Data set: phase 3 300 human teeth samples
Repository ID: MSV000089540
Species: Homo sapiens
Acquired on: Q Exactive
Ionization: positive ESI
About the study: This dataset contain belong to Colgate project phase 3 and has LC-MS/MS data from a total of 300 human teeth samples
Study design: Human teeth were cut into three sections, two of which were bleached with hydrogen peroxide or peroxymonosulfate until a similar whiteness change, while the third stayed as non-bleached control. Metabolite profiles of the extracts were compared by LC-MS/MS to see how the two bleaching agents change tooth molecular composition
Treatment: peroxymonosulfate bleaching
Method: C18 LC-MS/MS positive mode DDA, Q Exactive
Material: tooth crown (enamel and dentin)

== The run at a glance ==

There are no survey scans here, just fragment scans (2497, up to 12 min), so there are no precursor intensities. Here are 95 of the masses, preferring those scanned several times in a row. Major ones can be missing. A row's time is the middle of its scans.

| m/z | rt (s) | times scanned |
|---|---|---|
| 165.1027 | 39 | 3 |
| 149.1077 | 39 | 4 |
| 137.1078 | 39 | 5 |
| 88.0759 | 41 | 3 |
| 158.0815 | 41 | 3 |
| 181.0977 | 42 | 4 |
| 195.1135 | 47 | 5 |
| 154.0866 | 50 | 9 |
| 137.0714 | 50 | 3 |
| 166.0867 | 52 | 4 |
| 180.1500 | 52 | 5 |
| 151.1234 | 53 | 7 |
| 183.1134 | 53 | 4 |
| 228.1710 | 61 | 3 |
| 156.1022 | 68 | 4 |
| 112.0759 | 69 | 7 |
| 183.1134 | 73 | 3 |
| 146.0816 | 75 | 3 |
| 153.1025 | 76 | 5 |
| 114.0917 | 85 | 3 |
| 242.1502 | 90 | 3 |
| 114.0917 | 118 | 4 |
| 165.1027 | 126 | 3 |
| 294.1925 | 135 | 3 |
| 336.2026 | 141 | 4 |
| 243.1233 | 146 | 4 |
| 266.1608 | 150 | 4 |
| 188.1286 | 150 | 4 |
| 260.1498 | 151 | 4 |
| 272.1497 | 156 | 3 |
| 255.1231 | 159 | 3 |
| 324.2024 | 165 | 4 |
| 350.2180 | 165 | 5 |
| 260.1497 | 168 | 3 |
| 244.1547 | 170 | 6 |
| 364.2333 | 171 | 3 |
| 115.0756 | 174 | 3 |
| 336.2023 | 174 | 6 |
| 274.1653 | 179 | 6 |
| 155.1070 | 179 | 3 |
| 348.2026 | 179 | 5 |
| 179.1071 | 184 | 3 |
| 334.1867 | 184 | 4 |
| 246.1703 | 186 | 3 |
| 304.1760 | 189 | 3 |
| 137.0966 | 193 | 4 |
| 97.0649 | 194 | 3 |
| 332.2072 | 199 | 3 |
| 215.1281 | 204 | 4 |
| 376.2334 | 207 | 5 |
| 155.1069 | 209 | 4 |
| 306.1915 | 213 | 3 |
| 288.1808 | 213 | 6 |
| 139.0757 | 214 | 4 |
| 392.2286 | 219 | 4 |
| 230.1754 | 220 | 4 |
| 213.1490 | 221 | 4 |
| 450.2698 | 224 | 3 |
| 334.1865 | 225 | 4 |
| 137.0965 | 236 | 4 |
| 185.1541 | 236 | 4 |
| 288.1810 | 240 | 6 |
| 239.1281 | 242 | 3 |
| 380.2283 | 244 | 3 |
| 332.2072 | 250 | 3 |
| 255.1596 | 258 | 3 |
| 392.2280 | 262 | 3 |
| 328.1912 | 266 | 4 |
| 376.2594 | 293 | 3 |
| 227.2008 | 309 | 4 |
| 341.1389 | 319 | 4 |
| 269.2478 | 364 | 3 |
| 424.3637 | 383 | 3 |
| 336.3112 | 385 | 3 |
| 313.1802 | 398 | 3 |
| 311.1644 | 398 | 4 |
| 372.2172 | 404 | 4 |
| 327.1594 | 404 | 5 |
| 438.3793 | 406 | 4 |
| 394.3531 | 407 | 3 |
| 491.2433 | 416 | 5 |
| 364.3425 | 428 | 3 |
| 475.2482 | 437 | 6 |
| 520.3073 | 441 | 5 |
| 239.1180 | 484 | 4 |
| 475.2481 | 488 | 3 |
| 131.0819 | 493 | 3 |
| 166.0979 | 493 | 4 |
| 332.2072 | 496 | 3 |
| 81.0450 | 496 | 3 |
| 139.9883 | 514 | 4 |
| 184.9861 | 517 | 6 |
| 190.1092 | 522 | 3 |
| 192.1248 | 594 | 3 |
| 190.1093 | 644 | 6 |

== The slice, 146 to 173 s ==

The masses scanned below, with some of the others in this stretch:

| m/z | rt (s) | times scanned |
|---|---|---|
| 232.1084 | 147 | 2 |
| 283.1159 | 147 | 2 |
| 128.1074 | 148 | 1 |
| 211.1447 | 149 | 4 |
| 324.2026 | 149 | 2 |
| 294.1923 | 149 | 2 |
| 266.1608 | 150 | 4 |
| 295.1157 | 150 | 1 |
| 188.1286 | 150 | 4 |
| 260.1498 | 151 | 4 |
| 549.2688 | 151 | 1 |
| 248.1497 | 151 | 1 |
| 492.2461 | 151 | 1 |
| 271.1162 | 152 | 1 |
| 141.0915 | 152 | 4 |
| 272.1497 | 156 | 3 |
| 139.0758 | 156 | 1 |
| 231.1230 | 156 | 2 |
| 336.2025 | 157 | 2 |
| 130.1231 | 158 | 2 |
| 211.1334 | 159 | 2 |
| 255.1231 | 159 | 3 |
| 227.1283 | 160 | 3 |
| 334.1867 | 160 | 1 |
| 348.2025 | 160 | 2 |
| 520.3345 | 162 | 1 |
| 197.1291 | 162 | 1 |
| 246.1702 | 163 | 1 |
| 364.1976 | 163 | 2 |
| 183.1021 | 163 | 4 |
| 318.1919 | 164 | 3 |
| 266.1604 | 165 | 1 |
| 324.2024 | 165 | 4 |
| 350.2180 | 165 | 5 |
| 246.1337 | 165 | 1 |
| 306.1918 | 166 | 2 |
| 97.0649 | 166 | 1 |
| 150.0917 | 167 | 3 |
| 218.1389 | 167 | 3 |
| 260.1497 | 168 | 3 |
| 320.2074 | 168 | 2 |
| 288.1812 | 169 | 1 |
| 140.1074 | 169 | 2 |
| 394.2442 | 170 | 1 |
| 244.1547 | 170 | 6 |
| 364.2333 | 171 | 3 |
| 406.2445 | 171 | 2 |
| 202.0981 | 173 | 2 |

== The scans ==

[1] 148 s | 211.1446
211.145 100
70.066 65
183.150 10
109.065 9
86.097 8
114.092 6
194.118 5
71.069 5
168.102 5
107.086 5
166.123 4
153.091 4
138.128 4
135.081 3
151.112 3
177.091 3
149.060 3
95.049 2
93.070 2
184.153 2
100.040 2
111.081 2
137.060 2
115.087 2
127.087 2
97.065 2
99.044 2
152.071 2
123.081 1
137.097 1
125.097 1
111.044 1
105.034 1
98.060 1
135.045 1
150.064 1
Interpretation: Formula C11H18N2O2, ion [M+H]+. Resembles Cyclo(proline-leucine) (CC(C)CC1NC(=O)C2CCCN2C1=O) but not peak for peak; possibly an isomer. (Carboxylic acids and derivatives).
Annotated peaks: m/z 70.066 C4H8N+ loss of C7H11NO2; m/z 86.097 C5H12N+ loss of C6H7NO2; m/z 114.092 C6H12NO+ loss of C5H7NO; m/z 138.128 C9H16N+ loss of C2H3NO2; m/z 166.123 C10H16NO+ loss of CH3NO; m/z 183.150 C10H19N2O+ loss of CO; m/z 211.145 C11H19N2O2+ (precursor)

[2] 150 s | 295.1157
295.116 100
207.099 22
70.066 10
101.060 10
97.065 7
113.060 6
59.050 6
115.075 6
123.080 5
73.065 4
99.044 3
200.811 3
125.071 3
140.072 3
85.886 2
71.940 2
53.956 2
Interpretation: Formula candidates: C11H15N6O4+, score 0.52. If right, neutral C11H14N6O4, [M+H]+. Under C11H15N6O4+: assigned ions: 207.099 C8H11N6O+, 140.072 C7H10NO2+, 125.071 C6H9N2O+, 115.075 C6H11O2+, 113.060 C6H9O2+, 101.060 C5H9O2+, 99.044 C5H7O2+, 97.065 C6H9O+, 73.065 C4H9O+, 70.066 C4H8N+, 59.050 C3H7O+.

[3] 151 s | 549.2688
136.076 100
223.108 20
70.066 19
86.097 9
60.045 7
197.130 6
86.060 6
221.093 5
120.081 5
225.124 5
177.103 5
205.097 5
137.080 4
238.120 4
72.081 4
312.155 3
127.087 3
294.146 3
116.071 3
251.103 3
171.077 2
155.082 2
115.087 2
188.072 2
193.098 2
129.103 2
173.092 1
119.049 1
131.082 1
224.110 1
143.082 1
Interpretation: Small ions: 136.076 C8H10NO+, 120.081 C8H10N+, 86.097 C5H12N+, 86.060 C4H8NO+, 70.066 C4H8N+, 60.045 C2H6NO+. Often a marker: 136.076 (tyrosine immonium), 70.066 (proline immonium); isomers are possible.

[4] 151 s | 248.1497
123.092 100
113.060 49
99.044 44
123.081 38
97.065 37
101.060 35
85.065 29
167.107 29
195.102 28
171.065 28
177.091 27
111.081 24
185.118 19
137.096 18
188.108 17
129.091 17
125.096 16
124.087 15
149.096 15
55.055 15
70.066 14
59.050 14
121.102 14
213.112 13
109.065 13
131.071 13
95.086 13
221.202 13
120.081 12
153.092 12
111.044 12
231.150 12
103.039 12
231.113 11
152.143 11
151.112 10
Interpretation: C11H22NO5+; most likely C11H18O5 as [M+NH4]+. No structure assigned. A better scan would help confirm this.
Annotated peaks: m/z 55.055 C4H7+ loss of C7H15NO5; m/z 59.050 C3H7O+ loss of C8H15NO4; m/z 85.065 C5H9O+ loss of C6H13NO4; m/z 95.086 C7H11+ loss of C4H11NO5; m/z 97.065 C6H9O+ loss of C5H13NO4; m/z 99.044 C5H7O2+ loss of C6H15NO3; m/z 101.060 C5H9O2+ loss of C6H13NO3; m/z 103.039 C4H7O3+ loss of C7H15NO2; m/z 109.065 C7H9O+; m/z 111.044 C6H7O2+; m/z 111.081 C7H11O+ loss of C4H11NO4; m/z 113.060 C6H9O2+ loss of C5H13NO3; m/z 121.102 C9H13+; m/z 129.091 C7H13O2+ loss of C4H9NO3; m/z 131.071 C6H11O3+ loss of C5H11NO2; m/z 137.096 C9H13O+; m/z 149.096 C10H13O+; m/z 151.112 C10H15O+; m/z 152.143 C10H18N+ loss of CH4O5; m/z 153.092 C9H13O2+; m/z 167.107 C10H15O2+; m/z 171.065 C8H11O4+; m/z 177.091 C11H13O2+; m/z 185.118 C10H17O3+ loss of CH5NO2; m/z 195.102 C11H15O3+ loss of 2 H2O + NH3; m/z 213.112 C11H17O4+ loss of H2O + NH3

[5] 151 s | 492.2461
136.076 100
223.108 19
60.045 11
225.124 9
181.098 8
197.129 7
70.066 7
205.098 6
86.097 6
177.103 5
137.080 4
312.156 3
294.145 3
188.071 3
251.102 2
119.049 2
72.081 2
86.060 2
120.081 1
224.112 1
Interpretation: C23H34N5O7+; most likely C23H33N5O7 as [M+H]+. No structure assigned. Likely class: Polypeptides.
Structure candidates for C23H33N5O7 [M+H]+, most likely first: 14% CC(C)CC(NC(=O)C1CCC(=O)N1)C(=O)NC(CO)C(=O)NC(Cc1ccc(O)cc1)C(N)=O (in silico); 86% none of these
Annotated peaks: m/z 60.045 C2H6NO+; m/z 70.066 C4H8N+; m/z 86.097 C5H12N+; m/z 136.076 C8H10NO+; m/z 177.103 C10H13N2O+; m/z 181.098 C9H13N2O2+; m/z 197.129 C10H17N2O2+; m/z 205.098 C11H13N2O2+; m/z 223.108 C11H15N2O3+; m/z 225.124 C11H17N2O3+

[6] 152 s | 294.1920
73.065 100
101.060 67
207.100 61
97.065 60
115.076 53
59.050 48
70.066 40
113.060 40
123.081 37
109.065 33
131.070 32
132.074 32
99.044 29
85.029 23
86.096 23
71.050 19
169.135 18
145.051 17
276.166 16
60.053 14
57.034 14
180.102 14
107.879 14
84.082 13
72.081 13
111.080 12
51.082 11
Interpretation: Tentative composition C13H28NO6+.
Annotated peaks: m/z 57.034 C3H5O+; m/z 59.050 C3H7O+; m/z 71.050 C4H7O+; m/z 73.065 C4H9O+; m/z 85.029 C4H5O2+; m/z 97.065 C6H9O+; m/z 99.044 C5H7O2+; m/z 101.060 C5H9O2+ loss of C8H19NO4; m/z 109.065 C7H9O+; m/z 111.080 C7H11O+; m/z 113.060 C6H9O2+; m/z 115.076 C6H11O2+ loss of C7H17NO4; m/z 131.070 C6H11O3+ loss of C7H17NO3; m/z 145.051 C6H9O4+; m/z 180.102 C10H14NO2+

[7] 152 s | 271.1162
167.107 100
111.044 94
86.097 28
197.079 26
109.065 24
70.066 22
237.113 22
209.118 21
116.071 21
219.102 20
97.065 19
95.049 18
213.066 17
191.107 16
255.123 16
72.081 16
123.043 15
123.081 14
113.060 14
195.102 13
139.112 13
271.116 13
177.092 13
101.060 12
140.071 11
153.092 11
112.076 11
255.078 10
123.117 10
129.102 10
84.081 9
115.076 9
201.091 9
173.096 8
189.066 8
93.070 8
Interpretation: Small ions: 140.071 C7H10NO2+, 139.112 C9H15O+, 129.102 C6H13N2O+, 123.117 C9H15+, 116.071 C5H10NO2+, 115.076 C6H11O2+, 113.060 C6H9O2+, 112.076 C6H10NO+, 111.044 C6H7O2+, 109.065 C7H9O+, 101.060 C5H9O2+, 97.065 C6H9O+, 95.049 C6H7O+, 93.070 C7H9+, 86.097 C5H12N+, 84.081 C5H10N+, 72.081 C4H10N+, 70.066 C4H8N+. Often a marker: 86.097 (leucine or isoleucine immonium), 70.066 (proline immonium); isomers are possible.

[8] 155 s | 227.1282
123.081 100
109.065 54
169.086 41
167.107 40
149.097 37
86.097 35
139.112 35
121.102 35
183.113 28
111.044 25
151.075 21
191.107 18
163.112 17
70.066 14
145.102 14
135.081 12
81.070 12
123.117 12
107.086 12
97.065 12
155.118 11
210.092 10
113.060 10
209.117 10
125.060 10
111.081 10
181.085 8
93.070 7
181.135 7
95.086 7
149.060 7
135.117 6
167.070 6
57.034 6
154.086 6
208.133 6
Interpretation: Mass differences fit 2 H2O to 191.107, C2H4O2 to 167.107, CH2O2 + H2O to 163.112, C6H10O4 to 81.070. Small ions: 155.118 C8H15N2O+, 149.097 C10H13O+, 139.112 C9H15O+, 135.117 C10H15+, 135.081 C9H11O+, 125.060 C7H9O2+, 123.117 C9H15+, 121.102 C9H13+, 113.060 C6H9O2+, 111.081 C7H11O+, 111.044 C6H7O2+, 109.065 C7H9O+, 107.086 C8H11+, 97.065 C6H9O+, 95.086 C7H11+, 93.070 C7H9+, 86.097 C5H12N+, 81.070 C6H9+, 70.066 C4H8N+, 57.034 C3H5O+. Often a marker: 86.097 (leucine or isoleucine immonium); isomers are possible.

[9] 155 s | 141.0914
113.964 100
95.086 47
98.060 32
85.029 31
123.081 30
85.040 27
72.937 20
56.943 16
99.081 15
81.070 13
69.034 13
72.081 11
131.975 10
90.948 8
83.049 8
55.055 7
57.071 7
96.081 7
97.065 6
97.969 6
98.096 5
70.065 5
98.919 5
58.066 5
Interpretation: C8H13O2+; most likely C8H12O2 as [M+H]+. No structure assigned.

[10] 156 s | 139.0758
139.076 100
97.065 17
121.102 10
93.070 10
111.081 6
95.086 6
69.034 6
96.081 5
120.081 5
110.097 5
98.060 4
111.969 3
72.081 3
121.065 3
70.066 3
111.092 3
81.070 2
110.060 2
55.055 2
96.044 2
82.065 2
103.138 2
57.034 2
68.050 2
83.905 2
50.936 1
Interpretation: Mass differences fit CO to 111.081, C2H2O to 97.065, CO2 to 95.086, CH2O2 to 93.070. Small ions: 121.065 C8H9O+, 111.081 C7H11O+, 110.060 C6H8NO+, 98.060 C5H8NO+, 97.065 C6H9O+, 96.044 C5H6NO+, 95.086 C7H11+, 93.070 C7H9+, 82.065 C5H8N+, 81.070 C6H9+, 70.066 C4H8N+, 69.034 C4H5O+, 68.050 C4H6N+, 57.034 C3H5O+, 55.055 C4H7+. Often a marker: 70.066 (proline immonium); isomers are possible.

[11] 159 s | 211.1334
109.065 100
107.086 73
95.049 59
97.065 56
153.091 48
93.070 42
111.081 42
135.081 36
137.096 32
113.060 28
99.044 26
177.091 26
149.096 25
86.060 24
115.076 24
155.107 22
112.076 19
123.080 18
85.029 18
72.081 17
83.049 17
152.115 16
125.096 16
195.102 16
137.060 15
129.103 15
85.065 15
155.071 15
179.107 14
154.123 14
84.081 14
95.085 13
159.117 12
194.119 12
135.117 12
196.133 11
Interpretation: Mass differences fit CH4O to 179.107, C4H8 to 155.071. Small ions: 159.117 C12H15+, 155.071 C8H11O3+, 154.123 C9H16NO+, 149.096 C10H13O+, 137.096 C9H13O+, 135.117 C10H15+, 135.081 C9H11O+, 125.096 C8H13O+, 115.076 C6H11O2+, 111.081 C7H11O+, 109.065 C7H9O+, 107.086 C8H11+, 99.044 C5H7O2+, 97.065 C6H9O+, 95.085 C7H11+, 95.049 C6H7O+, 93.070 C7H9+, 85.065 C5H9O+, 85.029 C4H5O2+, 83.049 C5H7O+, 72.081 C4H10N+.

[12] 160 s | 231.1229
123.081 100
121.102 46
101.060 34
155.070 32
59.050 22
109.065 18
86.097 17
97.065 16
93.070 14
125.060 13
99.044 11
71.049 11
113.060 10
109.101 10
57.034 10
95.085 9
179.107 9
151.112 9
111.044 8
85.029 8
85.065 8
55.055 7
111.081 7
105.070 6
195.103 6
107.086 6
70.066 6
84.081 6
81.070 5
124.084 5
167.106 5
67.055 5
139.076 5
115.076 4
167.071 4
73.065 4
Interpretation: Small ions: 155.070 C8H11O3+, 151.112 C10H15O+, 125.060 C7H9O2+, 121.102 C9H13+, 113.060 C6H9O2+, 111.081 C7H11O+, 111.044 C6H7O2+, 109.101 C8H13+, 109.065 C7H9O+, 107.086 C8H11+, 101.060 C5H9O2+, 99.044 C5H7O2+, 97.065 C6H9O+, 95.085 C7H11+, 93.070 C7H9+, 86.097 C5H12N+, 85.065 C5H9O+, 85.029 C4H5O2+, 84.081 C5H10N+, 81.070 C6H9+, 71.049 C4H7O+, 70.066 C4H8N+, 59.050 C3H7O+, 57.034 C3H5O+, 55.055 C4H7+. Often a marker: 86.097 (leucine or isoleucine immonium); isomers are possible.

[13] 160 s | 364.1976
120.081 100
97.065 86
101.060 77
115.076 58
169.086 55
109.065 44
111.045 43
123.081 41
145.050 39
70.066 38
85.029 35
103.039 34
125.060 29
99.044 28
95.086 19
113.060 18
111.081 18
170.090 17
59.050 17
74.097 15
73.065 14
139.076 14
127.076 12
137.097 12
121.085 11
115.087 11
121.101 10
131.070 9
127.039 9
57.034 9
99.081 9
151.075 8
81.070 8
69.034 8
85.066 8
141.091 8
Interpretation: Tentative composition C16H30NO8+. A better scan would help confirm this.
Annotated peaks: m/z 57.034 C3H5O+; m/z 59.050 C3H7O+; m/z 69.034 C4H5O+; m/z 73.065 C4H9O+; m/z 81.070 C6H9+; m/z 85.029 C4H5O2+; m/z 85.066 C5H9O+; m/z 95.086 C7H11+; m/z 97.065 C6H9O+; m/z 99.044 C5H7O2+; m/z 99.081 C6H11O+; m/z 101.060 C5H9O2+; m/z 103.039 C4H7O3+; m/z 109.065 C7H9O+; m/z 111.045 C6H7O2+; m/z 111.081 C7H11O+; m/z 113.060 C6H9O2+; m/z 115.076 C6H11O2+; m/z 121.101 C9H13+; m/z 125.060 C7H9O2+; m/z 127.039 C6H7O3+; m/z 127.076 C7H11O2+; m/z 131.070 C6H11O3+; m/z 137.097 C9H13O+; m/z 139.076 C8H11O2+; m/z 141.091 C8H13O2+; m/z 145.050 C6H9O4+; m/z 151.075 C9H11O2+; m/z 169.086 C9H13O3+ loss of C7H17NO5

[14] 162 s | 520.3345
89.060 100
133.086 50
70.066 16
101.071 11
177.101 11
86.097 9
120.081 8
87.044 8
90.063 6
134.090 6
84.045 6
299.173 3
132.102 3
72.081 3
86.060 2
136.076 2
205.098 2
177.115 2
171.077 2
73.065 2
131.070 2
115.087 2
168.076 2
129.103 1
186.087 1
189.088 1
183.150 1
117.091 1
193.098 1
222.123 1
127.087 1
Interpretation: Tentative composition C22H50NO12+. Likely class: Organooxygen compounds.
Annotated peaks: m/z 87.044 C4H7O2+; m/z 89.060 C4H9O2+; m/z 133.086 C6H13O3+

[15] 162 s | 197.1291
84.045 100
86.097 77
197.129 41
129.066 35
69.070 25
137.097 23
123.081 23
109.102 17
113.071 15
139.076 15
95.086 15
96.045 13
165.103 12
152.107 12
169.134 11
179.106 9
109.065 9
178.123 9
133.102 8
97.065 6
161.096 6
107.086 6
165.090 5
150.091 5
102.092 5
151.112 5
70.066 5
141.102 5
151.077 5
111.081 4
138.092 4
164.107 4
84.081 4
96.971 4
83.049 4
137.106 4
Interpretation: The ion is C10H17N2O2+. A better scan would help confirm this.
Structure candidates for C10H16N2O2 [M+H]+, most likely first: 11% Fasoracetam, O=C1CCC(C(=O)N2CCCCC2)N1; 89% none of these
Annotated peaks: m/z 69.070 C5H9+ loss of C5H8N2O2; m/z 70.066 C4H8N+ loss of C6H9NO2; m/z 83.049 C5H7O+ loss of C5H10N2O; m/z 84.045 C4H6NO+ loss of C6H11NO; m/z 84.081 C5H10N+ loss of C5H7NO2; m/z 86.097 C5H12N+ loss of C5H5NO2; m/z 95.086 C7H11+ loss of C3H6N2O2; m/z 96.045 C5H6NO+ loss of C5H11NO; m/z 97.065 C6H9O+ loss of C4H8N2O; m/z 102.092 C5H12NO+ loss of C5H5NO; m/z 107.086 C8H11+ loss of C2H6N2O2; m/z 109.065 C7H9O+ loss of C3H8N2O; m/z 109.102 C8H13+ loss of C2H4N2O2; m/z 111.081 C7H11O+ loss of C3H6N2O; m/z 113.071 C5H9N2O+ loss of C5H8O; m/z 129.066 C5H9N2O2+ loss of C5H8; m/z 137.097 C9H13O+ loss of CH4N2O; m/z 138.092 C8H12NO+ loss of C2H5NO; m/z 139.076 C8H11O2+ loss of C2H6N2; m/z 150.091 C9H12NO+ loss of CH5NO; m/z 151.077 C9H11O2+ loss of CH6N2; m/z 152.107 C9H14NO+ loss of CH3NO; m/z 165.103 C9H13N2O+ loss of CH4O; m/z 169.134 C9H17N2O+ loss of CO; m/z 197.129 C10H17N2O2+ (precursor)

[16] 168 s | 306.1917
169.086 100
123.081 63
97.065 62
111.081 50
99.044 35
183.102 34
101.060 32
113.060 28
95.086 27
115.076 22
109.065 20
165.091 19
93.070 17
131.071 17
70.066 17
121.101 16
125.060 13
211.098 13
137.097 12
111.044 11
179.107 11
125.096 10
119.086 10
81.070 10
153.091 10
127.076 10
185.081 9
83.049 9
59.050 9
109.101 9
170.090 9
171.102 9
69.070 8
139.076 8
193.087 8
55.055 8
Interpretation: The ion is C14H28NO6+. Another ion of the same compound would help confirm this.
Annotated peaks: m/z 55.055 C4H7+; m/z 59.050 C3H7O+; m/z 69.070 C5H9+; m/z 70.066 C4H8N+; m/z 81.070 C6H9+; m/z 83.049 C5H7O+; m/z 93.070 C7H9+; m/z 95.086 C7H11+; m/z 97.065 C6H9O+; m/z 99.044 C5H7O2+; m/z 101.060 C5H9O2+; m/z 109.065 C7H9O+; m/z 109.101 C8H13+ loss of C6H15NO6; m/z 111.044 C6H7O2+; m/z 111.081 C7H11O+ loss of C7H17NO5; m/z 113.060 C6H9O2+ loss of C8H19NO4; m/z 115.076 C6H11O2+ loss of C8H17NO4; m/z 119.086 C9H11+; m/z 121.101 C9H13+; m/z 125.060 C7H9O2+; m/z 125.096 C8H13O+ loss of C6H15NO5; m/z 127.076 C7H11O2+ loss of C7H17NO4; m/z 131.071 C6H11O3+ loss of C8H17NO3; m/z 137.097 C9H13O+; m/z 139.076 C8H11O2+; m/z 153.091 C9H13O2+; m/z 165.091 C10H13O2+; m/z 171.102 C9H15O3+ loss of C5H13NO3; m/z 179.107 C11H15O2+; m/z 193.087 C11H13O3+

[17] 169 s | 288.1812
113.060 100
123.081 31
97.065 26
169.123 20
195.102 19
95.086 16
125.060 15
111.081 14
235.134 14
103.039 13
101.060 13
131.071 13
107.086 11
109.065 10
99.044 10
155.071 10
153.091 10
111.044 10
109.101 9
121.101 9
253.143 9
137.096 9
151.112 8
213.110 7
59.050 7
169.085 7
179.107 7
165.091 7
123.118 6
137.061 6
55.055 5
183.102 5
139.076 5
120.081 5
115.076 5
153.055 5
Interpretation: C14H26NO5+; most likely C14H22O5 as [M+NH4]+. No structure assigned.
Annotated peaks: m/z 55.055 C4H7+; m/z 59.050 C3H7O+; m/z 95.086 C7H11+ loss of C7H15NO5; m/z 97.065 C6H9O+ loss of C8H17NO4; m/z 99.044 C5H7O2+ loss of C9H19NO3; m/z 101.060 C5H9O2+ loss of C9H17NO3; m/z 103.039 C4H7O3+ loss of C10H19NO2; m/z 107.086 C8H11+ loss of C6H15NO5; m/z 109.065 C7H9O+ loss of C7H17NO4; m/z 109.101 C8H13+ loss of C6H13NO5; m/z 111.044 C6H7O2+ loss of C8H19NO3; m/z 111.081 C7H11O+ loss of C7H15NO4; m/z 113.060 C6H9O2+ loss of C8H17NO3; m/z 115.076 C6H11O2+ loss of C8H15NO3; m/z 121.101 C9H13+ loss of C5H13NO5; m/z 123.118 C9H15+ loss of C5H11NO5; m/z 125.060 C7H9O2+ loss of C7H17NO3; m/z 131.071 C6H11O3+ loss of C8H15NO2; m/z 137.061 C8H9O2+; m/z 137.096 C9H13O+ loss of C5H13NO4; m/z 139.076 C8H11O2+ loss of C6H15NO3; m/z 151.112 C10H15O+ loss of C4H11NO4; m/z 153.055 C8H9O3+; m/z 153.091 C9H13O2+ loss of C5H13NO3; m/z 155.071 C8H11O3+ loss of C6H15NO2; m/z 169.123 C10H17O2+ loss of C4H9NO3; m/z 179.107 C11H15O2+; m/z 183.102 C10H15O3+ loss of C4H11NO2; m/z 195.102 C11H15O3+; m/z 235.134 C14H19O3+ loss of 2 H2O + NH3; m/z 253.143 C14H21O4+ loss of H2O + NH3

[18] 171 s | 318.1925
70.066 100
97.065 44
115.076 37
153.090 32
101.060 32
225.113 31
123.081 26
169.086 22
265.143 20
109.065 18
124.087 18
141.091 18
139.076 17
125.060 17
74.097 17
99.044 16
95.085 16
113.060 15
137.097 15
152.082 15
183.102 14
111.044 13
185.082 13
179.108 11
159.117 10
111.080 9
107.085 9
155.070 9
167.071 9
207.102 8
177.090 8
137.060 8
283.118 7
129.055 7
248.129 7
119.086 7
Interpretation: The ion is C15H28NO6+. A better scan would help confirm this.
Annotated peaks: m/z 95.085 C7H11+; m/z 97.065 C6H9O+; m/z 99.044 C5H7O2+; m/z 101.060 C5H9O2+; m/z 107.085 C8H11+; m/z 109.065 C7H9O+; m/z 111.044 C6H7O2+; m/z 111.080 C7H11O+; m/z 113.060 C6H9O2+; m/z 115.076 C6H11O2+; m/z 119.086 C9H11+; m/z 125.060 C7H9O2+ loss of C8H19NO4; m/z 129.055 C6H9O3+ loss of C9H19NO3; m/z 137.060 C8H9O2+; m/z 137.097 C9H13O+ loss of C6H15NO5; m/z 139.076 C8H11O2+ loss of C7H17NO4; m/z 141.091 C8H13O2+ loss of C7H15NO4; m/z 155.070 C8H11O3+ loss of C7H17NO3; m/z 159.117 C12H15+; m/z 167.071 C9H11O3+; m/z 169.086 C9H13O3+ loss of C6H15NO3; m/z 183.102 C10H15O3+ loss of C5H13NO3; m/z 185.082 C9H13O4+ loss of C6H15NO2; m/z 207.102 C12H15O3+; m/z 225.113 C12H17O4+; m/z 248.129 C14H18NO3+; m/z 265.143 C15H21O4+ loss of 2 H2O + NH3

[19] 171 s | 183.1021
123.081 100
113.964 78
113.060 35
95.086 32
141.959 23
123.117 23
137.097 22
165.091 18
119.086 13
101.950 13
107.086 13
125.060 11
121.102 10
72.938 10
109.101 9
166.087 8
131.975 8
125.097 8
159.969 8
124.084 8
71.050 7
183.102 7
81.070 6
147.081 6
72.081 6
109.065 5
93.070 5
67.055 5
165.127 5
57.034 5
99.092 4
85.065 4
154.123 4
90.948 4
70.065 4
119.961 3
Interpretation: C10H15O3+; most likely C10H14O3 as [M+H]+. No structure assigned.
Annotated peaks: m/z 57.034 C3H5O+ loss of C7H10O2; m/z 67.055 C5H7+ loss of C5H8O3; m/z 71.050 C4H7O+ loss of C6H8O2; m/z 81.070 C6H9+ loss of C4H6O3; m/z 93.070 C7H9+ loss of C3H6O3; m/z 95.086 C7H11+ loss of C3H4O3; m/z 107.086 C8H11+ loss of C2H4O3; m/z 109.065 C7H9O+ loss of C3H6O2; m/z 109.101 C8H13+ loss of C2H2O3; m/z 113.060 C6H9O2+ loss of C4H6O; m/z 119.086 C9H11+ loss of CH2O2 + H2O; m/z 121.102 C9H13+ loss of CH2O3; m/z 125.060 C7H9O2+ loss of C3H6O; m/z 125.097 C8H13O+ loss of C2H2O2; m/z 137.097 C9H13O+ loss of CH2O2; m/z 147.081 C10H11O+ loss of 2 H2O; m/z 165.091 C10H13O2+ loss of H2O; m/z 183.102 C10H15O3+ (precursor)

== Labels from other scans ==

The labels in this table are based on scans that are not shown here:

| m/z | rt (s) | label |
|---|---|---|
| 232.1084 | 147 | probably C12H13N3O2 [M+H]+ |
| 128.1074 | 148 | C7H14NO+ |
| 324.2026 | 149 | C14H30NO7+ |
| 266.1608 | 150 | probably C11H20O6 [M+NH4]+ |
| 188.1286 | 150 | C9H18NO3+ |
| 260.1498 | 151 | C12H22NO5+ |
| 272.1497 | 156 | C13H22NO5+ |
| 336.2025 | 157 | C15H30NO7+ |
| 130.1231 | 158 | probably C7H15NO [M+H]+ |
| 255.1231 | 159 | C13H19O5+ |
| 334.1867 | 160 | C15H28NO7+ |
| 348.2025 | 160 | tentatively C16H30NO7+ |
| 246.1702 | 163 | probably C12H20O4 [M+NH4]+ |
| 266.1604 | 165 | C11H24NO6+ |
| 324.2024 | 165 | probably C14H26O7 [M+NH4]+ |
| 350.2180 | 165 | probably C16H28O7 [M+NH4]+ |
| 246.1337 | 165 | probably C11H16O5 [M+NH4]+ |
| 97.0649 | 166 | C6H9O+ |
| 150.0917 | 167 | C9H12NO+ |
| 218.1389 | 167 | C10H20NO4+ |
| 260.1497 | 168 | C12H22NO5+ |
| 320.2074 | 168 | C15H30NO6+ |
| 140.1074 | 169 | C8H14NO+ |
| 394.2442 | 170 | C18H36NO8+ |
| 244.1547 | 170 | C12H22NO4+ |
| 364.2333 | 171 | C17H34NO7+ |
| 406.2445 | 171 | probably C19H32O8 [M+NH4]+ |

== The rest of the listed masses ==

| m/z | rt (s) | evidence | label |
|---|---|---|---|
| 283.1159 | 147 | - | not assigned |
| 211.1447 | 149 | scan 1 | tentatively Cyclo(proline-leucine) or an isomer, C11H18N2O2 [M+H]+ |
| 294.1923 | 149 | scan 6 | tentatively C13H28NO6+ |
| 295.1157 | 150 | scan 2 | not assigned |
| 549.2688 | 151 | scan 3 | not assigned |
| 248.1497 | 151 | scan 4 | probably C11H18O5 [M+NH4]+ |
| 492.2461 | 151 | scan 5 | probably C23H33N5O7 [M+H]+ |
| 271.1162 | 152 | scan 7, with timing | probably [M+Na]+ of the molecule that gives 266.1608 (C11H20O6) |
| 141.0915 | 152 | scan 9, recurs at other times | probably C8H12O2 [M+H]+ (perhaps background, or a peak's tail) |
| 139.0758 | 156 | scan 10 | not assigned |
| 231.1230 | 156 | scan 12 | not assigned |
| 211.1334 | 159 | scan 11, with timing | probably [M+H-H2O]+ of the molecule that gives 246.1702 (C12H20O4) |
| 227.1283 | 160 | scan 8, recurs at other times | not assigned (perhaps background, or a peak's tail) |
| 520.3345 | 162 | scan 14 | tentatively C22H50NO12+ |
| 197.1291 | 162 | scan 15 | probably C10H17N2O2+ |
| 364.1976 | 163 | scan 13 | tentatively C16H30NO8+ |
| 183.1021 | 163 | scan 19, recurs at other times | probably C10H14O3 [M+H]+ (perhaps background, or a peak's tail) |
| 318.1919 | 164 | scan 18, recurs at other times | probably C15H28NO6+ (perhaps background, or a peak's tail) |
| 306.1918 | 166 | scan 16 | probably C14H28NO6+ |
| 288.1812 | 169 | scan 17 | probably C14H22O5 [M+NH4]+ |
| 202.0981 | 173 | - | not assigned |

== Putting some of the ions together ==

- At 150 s, 2 masses probably come from one molecule, C11H20O6: 266.1608 [M+NH4]+ and 271.1162 [M+Na]+.
- At 163 s, 2 masses probably come from one molecule, C12H20O4: 246.1702 [M+NH4]+ and 211.1334 [M+H-H2O]+.